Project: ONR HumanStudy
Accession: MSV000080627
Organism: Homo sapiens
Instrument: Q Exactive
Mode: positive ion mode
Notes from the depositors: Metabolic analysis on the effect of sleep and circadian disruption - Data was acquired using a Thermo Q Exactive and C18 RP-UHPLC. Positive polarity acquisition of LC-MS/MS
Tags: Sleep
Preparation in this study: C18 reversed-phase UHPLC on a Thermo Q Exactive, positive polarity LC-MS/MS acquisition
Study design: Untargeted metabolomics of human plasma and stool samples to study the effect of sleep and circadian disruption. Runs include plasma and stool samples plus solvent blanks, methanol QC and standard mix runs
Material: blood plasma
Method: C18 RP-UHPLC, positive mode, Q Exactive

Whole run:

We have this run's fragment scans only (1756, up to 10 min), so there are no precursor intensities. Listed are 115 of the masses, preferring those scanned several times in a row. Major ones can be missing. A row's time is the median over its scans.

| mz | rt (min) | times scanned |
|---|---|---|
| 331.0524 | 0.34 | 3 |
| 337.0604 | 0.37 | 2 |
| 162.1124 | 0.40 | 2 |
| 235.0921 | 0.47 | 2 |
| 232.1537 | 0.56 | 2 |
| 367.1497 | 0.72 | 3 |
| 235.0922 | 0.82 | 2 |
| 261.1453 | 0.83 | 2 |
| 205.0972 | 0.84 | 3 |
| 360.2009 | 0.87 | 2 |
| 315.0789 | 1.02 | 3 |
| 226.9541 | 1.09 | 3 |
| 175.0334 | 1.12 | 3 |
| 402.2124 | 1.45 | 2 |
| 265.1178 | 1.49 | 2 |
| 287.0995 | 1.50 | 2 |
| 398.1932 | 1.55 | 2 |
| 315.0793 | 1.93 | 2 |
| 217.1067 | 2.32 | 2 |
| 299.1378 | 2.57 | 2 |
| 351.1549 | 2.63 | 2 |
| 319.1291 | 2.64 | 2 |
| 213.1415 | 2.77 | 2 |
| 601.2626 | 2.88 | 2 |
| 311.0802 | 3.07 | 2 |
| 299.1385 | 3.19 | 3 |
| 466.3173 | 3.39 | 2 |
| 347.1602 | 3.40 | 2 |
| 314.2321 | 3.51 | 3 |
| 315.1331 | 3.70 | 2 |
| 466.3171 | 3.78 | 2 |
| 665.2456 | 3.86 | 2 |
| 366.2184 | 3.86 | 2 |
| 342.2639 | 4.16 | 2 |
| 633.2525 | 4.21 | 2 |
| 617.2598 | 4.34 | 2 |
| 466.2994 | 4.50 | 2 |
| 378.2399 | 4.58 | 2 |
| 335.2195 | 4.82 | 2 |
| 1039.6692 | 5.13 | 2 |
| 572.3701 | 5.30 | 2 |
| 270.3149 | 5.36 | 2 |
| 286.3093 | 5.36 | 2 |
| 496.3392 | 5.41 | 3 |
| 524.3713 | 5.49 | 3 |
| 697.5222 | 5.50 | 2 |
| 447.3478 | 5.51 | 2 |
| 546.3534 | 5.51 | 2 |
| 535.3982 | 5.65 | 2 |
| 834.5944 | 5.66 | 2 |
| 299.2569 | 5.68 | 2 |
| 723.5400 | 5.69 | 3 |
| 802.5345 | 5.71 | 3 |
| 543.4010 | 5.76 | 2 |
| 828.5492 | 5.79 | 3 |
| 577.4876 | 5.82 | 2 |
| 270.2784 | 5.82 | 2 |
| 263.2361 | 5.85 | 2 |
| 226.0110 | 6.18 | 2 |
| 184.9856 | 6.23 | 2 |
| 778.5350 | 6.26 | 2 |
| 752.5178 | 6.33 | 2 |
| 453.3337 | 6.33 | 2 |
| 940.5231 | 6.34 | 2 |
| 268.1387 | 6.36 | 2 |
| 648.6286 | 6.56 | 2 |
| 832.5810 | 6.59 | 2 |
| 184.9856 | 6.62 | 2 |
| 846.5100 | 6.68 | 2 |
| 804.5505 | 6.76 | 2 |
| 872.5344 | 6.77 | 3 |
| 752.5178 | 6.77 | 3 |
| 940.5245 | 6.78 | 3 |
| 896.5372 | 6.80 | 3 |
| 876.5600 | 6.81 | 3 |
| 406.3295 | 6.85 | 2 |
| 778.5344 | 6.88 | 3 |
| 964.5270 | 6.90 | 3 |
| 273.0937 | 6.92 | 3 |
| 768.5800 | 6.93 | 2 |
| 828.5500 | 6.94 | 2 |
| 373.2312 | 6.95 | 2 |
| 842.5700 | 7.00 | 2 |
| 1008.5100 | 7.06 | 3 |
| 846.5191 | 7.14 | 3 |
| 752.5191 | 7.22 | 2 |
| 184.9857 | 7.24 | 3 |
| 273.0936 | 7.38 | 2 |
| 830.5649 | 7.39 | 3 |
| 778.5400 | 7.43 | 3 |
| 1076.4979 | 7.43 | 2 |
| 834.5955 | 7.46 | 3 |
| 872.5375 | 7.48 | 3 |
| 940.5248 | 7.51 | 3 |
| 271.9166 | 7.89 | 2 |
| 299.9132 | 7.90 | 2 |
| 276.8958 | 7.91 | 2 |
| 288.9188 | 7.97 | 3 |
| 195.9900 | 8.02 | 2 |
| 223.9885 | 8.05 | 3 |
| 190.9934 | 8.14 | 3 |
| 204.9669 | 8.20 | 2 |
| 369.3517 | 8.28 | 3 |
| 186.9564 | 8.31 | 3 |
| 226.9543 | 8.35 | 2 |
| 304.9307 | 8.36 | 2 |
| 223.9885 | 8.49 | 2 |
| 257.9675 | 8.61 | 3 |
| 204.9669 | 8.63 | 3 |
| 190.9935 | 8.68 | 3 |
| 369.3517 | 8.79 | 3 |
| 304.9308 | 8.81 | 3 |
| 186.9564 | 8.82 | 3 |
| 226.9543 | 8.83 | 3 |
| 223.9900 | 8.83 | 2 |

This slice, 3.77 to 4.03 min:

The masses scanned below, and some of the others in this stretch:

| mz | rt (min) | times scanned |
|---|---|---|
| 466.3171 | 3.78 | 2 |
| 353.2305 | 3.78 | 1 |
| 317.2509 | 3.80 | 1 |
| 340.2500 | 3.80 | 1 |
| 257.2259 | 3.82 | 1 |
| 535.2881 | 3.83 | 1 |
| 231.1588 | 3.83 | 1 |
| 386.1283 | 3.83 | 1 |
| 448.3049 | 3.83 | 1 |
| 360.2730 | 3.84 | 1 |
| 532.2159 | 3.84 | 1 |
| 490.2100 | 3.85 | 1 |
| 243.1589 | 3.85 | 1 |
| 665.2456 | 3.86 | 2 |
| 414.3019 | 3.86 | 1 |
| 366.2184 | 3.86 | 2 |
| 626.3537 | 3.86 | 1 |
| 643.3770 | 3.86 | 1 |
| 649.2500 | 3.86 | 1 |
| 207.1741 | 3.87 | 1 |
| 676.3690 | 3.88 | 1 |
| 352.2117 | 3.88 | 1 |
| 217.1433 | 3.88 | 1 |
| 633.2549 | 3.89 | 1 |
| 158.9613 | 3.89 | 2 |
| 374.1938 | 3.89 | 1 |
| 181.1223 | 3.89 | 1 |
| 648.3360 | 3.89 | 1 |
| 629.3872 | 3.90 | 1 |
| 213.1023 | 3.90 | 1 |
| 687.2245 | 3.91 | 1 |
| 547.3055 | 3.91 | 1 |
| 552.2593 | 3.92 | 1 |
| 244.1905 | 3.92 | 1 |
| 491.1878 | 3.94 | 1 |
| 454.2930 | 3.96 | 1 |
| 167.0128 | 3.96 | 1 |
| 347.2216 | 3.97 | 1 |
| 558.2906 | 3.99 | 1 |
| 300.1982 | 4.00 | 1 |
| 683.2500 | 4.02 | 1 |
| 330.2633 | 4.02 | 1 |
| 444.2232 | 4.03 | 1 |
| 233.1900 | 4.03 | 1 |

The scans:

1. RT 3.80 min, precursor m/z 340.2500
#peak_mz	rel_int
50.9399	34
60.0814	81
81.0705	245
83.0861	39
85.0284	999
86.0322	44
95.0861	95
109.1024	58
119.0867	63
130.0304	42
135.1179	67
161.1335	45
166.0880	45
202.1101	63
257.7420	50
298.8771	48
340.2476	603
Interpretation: Composition C19H34NO4+; not identified further. (p = 1.00).
Peaks: 60.0814: C3H10N+; 81.0705: C6H9+; 85.0284: C4H5O2+; 95.0861: C7H11+; 135.1179: C10H15+; 161.1335: C12H17+; 340.2476: C19H34NO4+ precursor

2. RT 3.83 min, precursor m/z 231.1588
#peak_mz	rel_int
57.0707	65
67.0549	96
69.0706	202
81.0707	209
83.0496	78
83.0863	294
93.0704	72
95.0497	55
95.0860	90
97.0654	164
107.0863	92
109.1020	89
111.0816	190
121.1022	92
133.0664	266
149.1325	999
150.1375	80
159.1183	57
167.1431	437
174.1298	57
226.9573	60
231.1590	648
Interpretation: Formula C12H22O4, ion [M+H]+. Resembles Dodecanedioic acid (O=C(O)CCCCCCCCCCC(=O)O) but not peak for peak; possibly an isomer. In shorthand, FA 12:1;O2. The spectrum does not place double bonds or branches.
Peaks: 57.0707: C4H9+; 67.0549: C5H7+; 69.0706: C5H9+; 81.0707: C6H9+; 83.0863: C6H11+; 93.0704: C7H9+; 95.0860: C7H11+; 97.0654: C6H9O+; 107.0863: C8H11+; 109.1020: C8H13+; 121.1022: C9H13+; 149.1325: C11H17+; 167.1431: C11H19O+; 231.1590: C12H23O4+ precursor

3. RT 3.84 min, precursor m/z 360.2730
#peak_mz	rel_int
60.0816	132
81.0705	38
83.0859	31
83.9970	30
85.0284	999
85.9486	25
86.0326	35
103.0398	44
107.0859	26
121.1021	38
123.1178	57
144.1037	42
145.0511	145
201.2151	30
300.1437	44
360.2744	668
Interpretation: [M+H]+ of CAR 12:0;O, C19H37NO5 (rule-based lipid annotation). Only the carbons, unsaturation and extra oxygens of the chain are known.
Peaks: 60.0816: C3H10N+; 85.0284: C4H5O2+; 103.0398: C4H7O3+; 123.1178: C9H15+; 360.2744: C19H38NO5+ precursor

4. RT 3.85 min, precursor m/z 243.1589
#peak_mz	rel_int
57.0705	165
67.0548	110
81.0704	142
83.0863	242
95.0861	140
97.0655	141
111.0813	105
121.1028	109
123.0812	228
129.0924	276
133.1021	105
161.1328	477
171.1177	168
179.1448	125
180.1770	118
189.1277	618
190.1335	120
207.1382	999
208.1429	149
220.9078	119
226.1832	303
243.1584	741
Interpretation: C13H23O4+; most likely C13H22O4 as [M+H]+. No structure assigned. (p = 0.77).
Peaks: 57.0705: C4H9+; 67.0548: C5H7+; 81.0704: C6H9+; 83.0863: C6H11+; 95.0861: C7H11+; 97.0655: C6H9O+; 111.0813: C7H11O+; 123.0812: C8H11O+; 133.1021: C10H13+; 161.1328: C12H17+; 171.1177: C13H15+; 189.1277: C13H17O+; 207.1382: C13H19O2+; 243.1584: C13H23O4+ precursor

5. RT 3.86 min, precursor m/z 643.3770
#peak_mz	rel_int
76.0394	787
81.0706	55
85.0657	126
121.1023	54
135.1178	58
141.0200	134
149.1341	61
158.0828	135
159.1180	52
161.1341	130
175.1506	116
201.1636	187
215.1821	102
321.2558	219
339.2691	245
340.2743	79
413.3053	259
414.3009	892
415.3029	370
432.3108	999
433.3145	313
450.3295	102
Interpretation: [M+NH4]+ of C32H51NO11; a weak lead is Glycochenodeoxycholic acid 3-glucuronide, CC(CCC(=O)NCC(=O)O)C1CCC2C3C(O)CC4CC(OC5OC(C(=O)O)C(O)C(O)C5O)CCC4(C)C3CCC12C or something close to it. (p = 0.52).
Ranked candidates for C32H51NO11 [M+NH4]+: Glycochenodeoxycholic acid 3-glucuronide, CC(CCC(=O)NCC(=O)O)C1CCC2C3C(O)CC4CC(OC5OC(C(=O)O)C(O)C(O)C5O)CCC4(C)C3CCC12C (33%); not listed (67%)
Peaks: 76.0394: C2H6NO2+; 81.0706: C6H9+; 85.0657: C5H9O+; 135.1178: C10H15+; 158.0828: C10H10N2+•; 201.1636: C15H21+; 321.2558: C24H33+; 339.2691: C24H35O+; 413.3053: C27H41O3+; 414.3009: C26H40NO3+; 432.3108: C26H42NO4+

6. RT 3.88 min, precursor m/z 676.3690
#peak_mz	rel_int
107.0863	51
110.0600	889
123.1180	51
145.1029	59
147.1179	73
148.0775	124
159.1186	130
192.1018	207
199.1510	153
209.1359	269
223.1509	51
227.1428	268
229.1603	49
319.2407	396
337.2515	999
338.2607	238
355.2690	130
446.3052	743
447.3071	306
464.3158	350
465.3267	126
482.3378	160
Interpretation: Tentative composition C36H54NO11+. (p = 0.55).
Peaks: 107.0863: C8H11+; 110.0600: C6H8NO+; 147.1179: C11H15+; 192.1018: C11H14NO2+; 227.1428: C16H19O+; 319.2407: C24H31+; 337.2515: C24H33O+; 338.2607: C24H34O+•; 446.3052: C30H40NO2+; 464.3158: C30H42NO3+; 482.3378: C31H46O4+•

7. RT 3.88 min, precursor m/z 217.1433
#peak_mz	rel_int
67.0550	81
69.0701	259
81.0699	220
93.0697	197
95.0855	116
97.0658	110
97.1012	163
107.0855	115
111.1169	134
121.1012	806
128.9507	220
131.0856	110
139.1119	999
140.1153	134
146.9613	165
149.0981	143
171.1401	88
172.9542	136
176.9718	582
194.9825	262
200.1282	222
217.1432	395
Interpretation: Likely 10-Methoxy-10-oxodecanoic acid, COC(=O)CCCCCCCCC(=O)O or a close isomer (C11H20O4, [M+H]+). (p = 0.75).
Ranked candidates for C11H20O4 [M+H]+: 10-Methoxy-10-oxodecanoic acid, COC(=O)CCCCCCCCC(=O)O (43%); Undecanedioic acid, O=C(O)CCCCCCCCCC(=O)O (11%); not listed (46%)
Peaks: 67.0550: C5H7+; 69.0701: C5H9+; 81.0699: C6H9+; 93.0697: C7H9+; 95.0855: C7H11+; 97.0658: C6H9O+; 97.1012: C7H13+; 107.0855: C8H11+; 111.1169: C8H15+; 121.1012: C9H13+; 131.0856: C10H11+; 139.1119: C9H15O+; 217.1432: C11H21O4+ precursor

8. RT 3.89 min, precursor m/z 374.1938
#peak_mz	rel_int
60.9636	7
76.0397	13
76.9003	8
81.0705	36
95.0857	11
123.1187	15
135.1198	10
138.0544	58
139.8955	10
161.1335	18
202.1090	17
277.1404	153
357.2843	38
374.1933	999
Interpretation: C19H29NNaO5+; most likely C19H29NO5 as [M+Na]+. No structure assigned. (p = 0.86). Class: Carboxylic acids and derivatives.
Peaks: 76.0397: C2H6NO2+; 81.0705: C6H9+; 95.0857: C7H11+; 138.0544: C7H8NO2+; 161.1335: C12H17+; 277.1404: C14H22NaO4+; 374.1933: C19H29NNaO5+ precursor

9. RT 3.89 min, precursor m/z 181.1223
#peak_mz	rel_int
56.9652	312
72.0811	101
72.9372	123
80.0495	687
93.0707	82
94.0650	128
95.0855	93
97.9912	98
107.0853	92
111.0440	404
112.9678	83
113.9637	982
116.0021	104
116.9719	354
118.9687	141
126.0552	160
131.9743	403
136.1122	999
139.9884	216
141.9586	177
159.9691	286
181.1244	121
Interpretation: C11H17O2+; most likely C11H16O2 as [M+H]+. No structure assigned. Much of the strong signal is not assigned to this ion.

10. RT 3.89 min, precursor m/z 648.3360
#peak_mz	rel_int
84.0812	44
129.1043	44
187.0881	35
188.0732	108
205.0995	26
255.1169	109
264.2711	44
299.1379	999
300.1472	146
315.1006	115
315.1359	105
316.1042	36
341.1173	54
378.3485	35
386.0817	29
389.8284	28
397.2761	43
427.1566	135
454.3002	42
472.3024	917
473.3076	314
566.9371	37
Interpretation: Comes out with scan 5, and together they fit one molecule, C32H51NO11, as [M+NH4]+ there and [M+Na]+ here. The ion is then C32H51NNaO11+.
Ranked candidates for C32H51NO11 [M+Na]+: Glycochenodeoxycholic acid 3-glucuronide, CC(CCC(=O)NCC(=O)O)C1CCC2C3C(O)CC4CC(OC5OC(C(=O)O)C(O)C(O)C5O)CCC4(C)C3CCC12C (11%); CC(CCC(=O)NCC(=O)O)C1CCC2C3CCC4CC(OC5OC(C(=O)O)C(O)C(O)C5O)CCC4(C)C3CC(O)C12C (in silico) (8%); not listed (81%)
Peaks: 84.0812: C5H10N+; 255.1169: C20H15+; 299.1379: C14H21NO6+•; 341.1173: C23H17O3+; 427.1566: C18H28NaO10+; 454.3002: C21H44NO9+; 472.3024: C26H43NNaO5+

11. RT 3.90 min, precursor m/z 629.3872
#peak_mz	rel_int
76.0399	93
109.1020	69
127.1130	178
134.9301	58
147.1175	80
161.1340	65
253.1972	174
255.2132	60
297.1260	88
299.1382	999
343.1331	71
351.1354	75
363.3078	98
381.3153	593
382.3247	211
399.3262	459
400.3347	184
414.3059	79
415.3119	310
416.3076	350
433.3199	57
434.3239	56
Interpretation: Composition C33H57O11+; not identified further. This scan alone may not settle the call.

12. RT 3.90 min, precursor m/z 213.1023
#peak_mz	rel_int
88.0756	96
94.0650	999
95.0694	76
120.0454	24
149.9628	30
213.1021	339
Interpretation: 1,3-Diphenylurea, O=C(Nc1ccccc1)Nc1ccccc1; C13H12N2O, [M+H]+. No standard was run. (p = 0.98).
Ranked candidates for C13H12N2O [M+H]+: 1,3-Diphenylurea, O=C(Nc1ccccc1)Nc1ccccc1 (98%); not listed (2%)
Peaks: 94.0650: C6H8N+; 213.1021: C13H13N2O+ precursor

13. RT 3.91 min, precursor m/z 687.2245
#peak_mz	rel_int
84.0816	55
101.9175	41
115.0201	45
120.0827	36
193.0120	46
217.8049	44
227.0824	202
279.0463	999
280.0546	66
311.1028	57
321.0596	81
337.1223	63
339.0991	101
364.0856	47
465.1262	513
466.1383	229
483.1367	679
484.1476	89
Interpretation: Ranked ion formulas (unconfirmed): C29H39N2O17+ 0.15. Fragments with one fitting formula: 84.0816 C5H10N+.

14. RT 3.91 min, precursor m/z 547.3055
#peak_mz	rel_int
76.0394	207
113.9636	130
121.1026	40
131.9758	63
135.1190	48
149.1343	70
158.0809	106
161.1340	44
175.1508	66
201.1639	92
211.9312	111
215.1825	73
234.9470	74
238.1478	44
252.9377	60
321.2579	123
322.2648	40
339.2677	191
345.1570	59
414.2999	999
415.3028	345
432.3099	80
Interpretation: C26H47N2O8S+; most likely C26H43NO8S as [M+NH4]+. No structure assigned. (p = 0.94).
Ranked candidates for C26H43NO8S [M+NH4]+: CC(CCC(=O)NCC(=O)O)C1CCC2C3C(O)CC4CC(OS(=O)(=O)O)CCC4(C)C3CCC12C (13%); glycochenodeoxycholic acid 7-sulfate, CC(CCC(=O)NCC(=O)O)C1CCC2C3C(OS(=O)(=O)O)CC4CC(O)CCC4(C)C3CCC12C (7%); glycodeoxycholic acid 3-sulfate, CC(CCC(=O)NCC(=O)O)C1CCC2C3CCC4CC(OS(=O)(=O)O)CCC4(C)C3CC(O)C12C (4%); not listed (76%)
Peaks: 76.0394: C2H6NO2+; 113.9636: C3NO2S+; 131.9758: C3H2NO3S+; 158.0809: C7H12NO3+; 175.1508: C10H23S+; 201.1639: C15H21+; 215.1825: C13H27S+; 238.1478: C10H24NO3S+; 339.2677: C24H35O+; 345.1570: C13H29O8S+

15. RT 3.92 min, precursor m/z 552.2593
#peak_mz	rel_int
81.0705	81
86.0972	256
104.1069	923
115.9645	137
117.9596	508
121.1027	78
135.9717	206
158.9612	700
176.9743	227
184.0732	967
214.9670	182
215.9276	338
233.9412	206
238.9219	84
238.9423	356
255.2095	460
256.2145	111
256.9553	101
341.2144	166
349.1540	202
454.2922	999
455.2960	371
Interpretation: Elutes with scan 14, and together they fit one molecule, C26H43NO8S, as [M+NH4]+ there and [M+Na]+ here. Going by this scan only: Fragments with one fitting formula: 104.1069 C5H14NO+, 86.0972 C5H12N+, 81.0705 C6H9+.

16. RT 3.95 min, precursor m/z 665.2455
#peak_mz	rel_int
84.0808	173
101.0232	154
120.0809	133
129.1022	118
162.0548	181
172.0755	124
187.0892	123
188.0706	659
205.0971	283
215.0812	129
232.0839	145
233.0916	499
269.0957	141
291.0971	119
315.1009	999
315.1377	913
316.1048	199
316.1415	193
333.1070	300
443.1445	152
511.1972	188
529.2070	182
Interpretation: Fragments with one fitting formula: 120.0809 C8H10N+, 101.0232 C4H5O3+, 84.0808 C5H10N+.

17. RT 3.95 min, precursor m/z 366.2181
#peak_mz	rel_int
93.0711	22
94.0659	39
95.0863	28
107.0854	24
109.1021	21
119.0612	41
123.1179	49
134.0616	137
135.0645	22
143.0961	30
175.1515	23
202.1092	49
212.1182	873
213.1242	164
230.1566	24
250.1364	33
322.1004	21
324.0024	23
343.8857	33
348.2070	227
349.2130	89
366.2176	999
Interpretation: C22H28N3O2+; most likely C22H27N3O2 as [M+H]+. No structure assigned. (p = 0.87). Class: Benzene and substituted derivatives.
Peaks: 94.0659: C6H8N+; 119.0612: C7H7N2+; 212.1182: C13H14N3+; 348.2070: C22H26N3O+; 366.2176: C22H28N3O2+ precursor

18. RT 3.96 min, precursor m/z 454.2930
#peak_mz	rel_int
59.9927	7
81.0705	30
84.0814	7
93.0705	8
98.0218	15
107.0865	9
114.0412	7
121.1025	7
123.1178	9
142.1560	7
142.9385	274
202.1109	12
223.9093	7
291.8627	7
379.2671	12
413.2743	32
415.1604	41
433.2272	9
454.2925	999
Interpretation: Tentative composition C26H41NNaO4+. This ion alone may not settle the call.

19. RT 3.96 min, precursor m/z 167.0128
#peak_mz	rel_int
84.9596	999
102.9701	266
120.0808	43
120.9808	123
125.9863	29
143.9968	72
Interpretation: Reads as inorganic or metal-containing ion. (p = 0.80)

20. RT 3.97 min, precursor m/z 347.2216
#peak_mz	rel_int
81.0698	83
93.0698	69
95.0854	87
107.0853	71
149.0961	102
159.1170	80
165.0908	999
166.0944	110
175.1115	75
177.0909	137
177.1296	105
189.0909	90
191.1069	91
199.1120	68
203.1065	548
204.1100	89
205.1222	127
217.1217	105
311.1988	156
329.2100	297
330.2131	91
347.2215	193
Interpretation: Composition C21H31O4+; not identified further. (p = 1.00).
Peaks: 81.0698: C6H9+; 93.0698: C7H9+; 95.0854: C7H11+; 107.0853: C8H11+; 149.0961: C10H13O+; 159.1170: C12H15+; 165.0908: C10H13O2+; 175.1115: C12H15O+; 177.0909: C11H13O2+; 189.0909: C12H13O2+; 191.1069: C12H15O2+; 199.1120: C14H15O+; 203.1065: C13H15O2+; 205.1222: C13H17O2+; 217.1217: C14H17O2+; 311.1988: C21H27O2+; 329.2100: C21H29O3+; 347.2215: C21H31O4+ precursor

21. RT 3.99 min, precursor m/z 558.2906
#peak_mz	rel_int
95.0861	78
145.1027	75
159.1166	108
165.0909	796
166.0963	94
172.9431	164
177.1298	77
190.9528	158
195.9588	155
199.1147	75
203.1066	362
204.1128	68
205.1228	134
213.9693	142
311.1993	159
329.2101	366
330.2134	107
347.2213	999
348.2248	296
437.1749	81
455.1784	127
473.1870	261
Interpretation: Composition C27H44NO11+; not identified further. (p = 0.97).
Peaks: 95.0861: C7H11+; 159.1166: C12H15+; 165.0909: C10H13O2+; 203.1066: C13H15O2+; 205.1228: C13H17O2+; 329.2101: C21H29O3+; 347.2213: C21H31O4+; 455.1784: C21H29NO10+•; 473.1870: C21H31NO11+•

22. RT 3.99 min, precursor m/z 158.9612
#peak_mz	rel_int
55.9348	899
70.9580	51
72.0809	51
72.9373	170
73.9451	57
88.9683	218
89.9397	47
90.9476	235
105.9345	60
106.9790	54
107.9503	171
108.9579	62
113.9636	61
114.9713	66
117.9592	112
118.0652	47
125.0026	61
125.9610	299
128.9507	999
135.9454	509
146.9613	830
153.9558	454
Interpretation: Reads as inorganic or metal-containing ion. (p = 0.80)

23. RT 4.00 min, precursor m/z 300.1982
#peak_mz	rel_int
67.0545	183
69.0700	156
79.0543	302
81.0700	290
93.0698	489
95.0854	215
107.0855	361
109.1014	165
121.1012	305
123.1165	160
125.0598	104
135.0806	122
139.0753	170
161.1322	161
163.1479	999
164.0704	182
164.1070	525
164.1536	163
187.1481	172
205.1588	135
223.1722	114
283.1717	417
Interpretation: Composition C16H30NO2S+; not identified further. (p = 0.93).
Peaks: 67.0545: C5H7+; 69.0700: C5H9+; 79.0543: C6H7+; 81.0700: C6H9+; 93.0698: C7H9+; 95.0854: C7H11+; 107.0855: C8H11+; 109.1014: C8H13+; 121.1012: C9H13+; 123.1165: C9H15+; 125.0598: C7H9O2+; 135.0806: C9H11O+; 139.0753: C8H11O2+; 161.1322: C12H17+; 163.1479: C12H19+; 164.1070: C10H14NO+; 187.1481: C14H19+; 205.1588: C14H21O+; 283.1717: C16H27O2S+

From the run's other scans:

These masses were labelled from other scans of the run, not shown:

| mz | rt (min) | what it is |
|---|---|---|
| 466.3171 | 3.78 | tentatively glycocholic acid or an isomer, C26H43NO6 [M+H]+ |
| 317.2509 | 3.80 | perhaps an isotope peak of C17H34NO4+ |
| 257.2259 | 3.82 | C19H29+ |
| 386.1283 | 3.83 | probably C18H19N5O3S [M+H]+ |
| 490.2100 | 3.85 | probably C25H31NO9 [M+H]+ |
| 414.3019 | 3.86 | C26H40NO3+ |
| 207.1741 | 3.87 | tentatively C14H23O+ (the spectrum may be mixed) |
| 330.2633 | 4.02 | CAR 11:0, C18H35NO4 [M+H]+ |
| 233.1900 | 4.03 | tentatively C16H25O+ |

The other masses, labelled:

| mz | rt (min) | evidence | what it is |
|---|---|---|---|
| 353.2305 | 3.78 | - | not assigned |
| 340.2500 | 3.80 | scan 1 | C19H34NO4+ |
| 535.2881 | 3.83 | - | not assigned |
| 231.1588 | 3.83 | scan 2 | tentatively Dodecanedioic acid or an isomer, C12H22O4 [M+H]+ |
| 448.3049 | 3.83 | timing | probably [M+H-H2O]+ of the molecule that gives 466.3171 (tentatively glycocholic acid or an isomer) |
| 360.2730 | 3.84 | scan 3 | CAR 12:0;O, C19H37NO5 [M+H]+ |
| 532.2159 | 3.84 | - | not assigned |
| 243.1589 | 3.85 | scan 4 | probably C13H22O4 [M+H]+ |
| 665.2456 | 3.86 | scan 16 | not assigned |
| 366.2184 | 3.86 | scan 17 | probably C22H27N3O2 [M+H]+ |
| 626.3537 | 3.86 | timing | probably [M+H]+ of the molecule that gives 643.3770 (tentatively Glycochenodeoxycholic acid 3-glucuronide or an isomer) |
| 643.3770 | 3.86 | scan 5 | tentatively Glycochenodeoxycholic acid 3-glucuronide or an isomer, C32H51NO11 [M+NH4]+ |
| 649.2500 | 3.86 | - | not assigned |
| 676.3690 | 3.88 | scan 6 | tentatively C36H54NO11+ |
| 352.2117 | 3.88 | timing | probably [M+H]+ of the molecule that gives 374.1938 (C19H29NO5) |
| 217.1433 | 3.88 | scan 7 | likely 10-Methoxy-10-oxodecanoic acid or an isomer, C11H20O4 [M+H]+, usually a lab contaminant |
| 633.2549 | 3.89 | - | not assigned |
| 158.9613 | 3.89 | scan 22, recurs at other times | probably an inorganic or metal-containing ion (perhaps background, or a peak's tail) |
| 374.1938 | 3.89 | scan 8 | probably C19H29NO5 [M+Na]+ |
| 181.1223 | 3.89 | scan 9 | probably C11H16O2 [M+H]+ (the spectrum may be mixed) |
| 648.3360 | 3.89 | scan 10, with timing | probably [M+Na]+ of the molecule that gives 643.3770 (tentatively Glycochenodeoxycholic acid 3-glucuronide or an isomer) |
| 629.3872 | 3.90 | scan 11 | probably C33H57O11+ |
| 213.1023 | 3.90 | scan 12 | 1,3-Diphenylurea, C13H12N2O [M+H]+, usually a lab contaminant |
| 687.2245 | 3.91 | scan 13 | not assigned |
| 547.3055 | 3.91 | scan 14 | probably C26H43NO8S [M+NH4]+ |
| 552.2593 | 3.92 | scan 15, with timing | probably [M+Na]+ of the molecule that gives 547.3055 (C26H43NO8S) |
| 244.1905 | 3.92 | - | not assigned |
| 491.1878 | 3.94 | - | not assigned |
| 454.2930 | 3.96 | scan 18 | tentatively C26H41NNaO4+ |
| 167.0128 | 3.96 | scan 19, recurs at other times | probably an inorganic or metal-containing ion (perhaps background, or a peak's tail) |
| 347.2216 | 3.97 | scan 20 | C21H31O4+ |
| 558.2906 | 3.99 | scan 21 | C27H44NO11+ |
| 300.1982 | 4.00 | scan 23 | C16H30NO2S+ |
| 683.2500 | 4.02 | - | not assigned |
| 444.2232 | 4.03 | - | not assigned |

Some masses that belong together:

- At 3.78 min, 2 masses probably come from one molecule, tentatively glycocholic acid or an isomer (C26H43NO6): 466.3171 [M+H]+ and 448.3049 [M+H-H2O]+.
- At 3.86 min, 3 masses probably come from one molecule, tentatively Glycochenodeoxycholic acid 3-glucuronide or an isomer (C32H51NO11): 643.3770 [M+NH4]+, 626.3537 [M+H]+ and 648.3360 [M+Na]+.
- At 3.89 min, 2 masses probably come from one molecule, C19H29NO5: 374.1938 [M+Na]+ and 352.2117 [M+H]+.
- At 3.91 min, 2 masses probably come from one molecule, C26H43NO8S: 547.3055 [M+NH4]+ and 552.2593 [M+Na]+.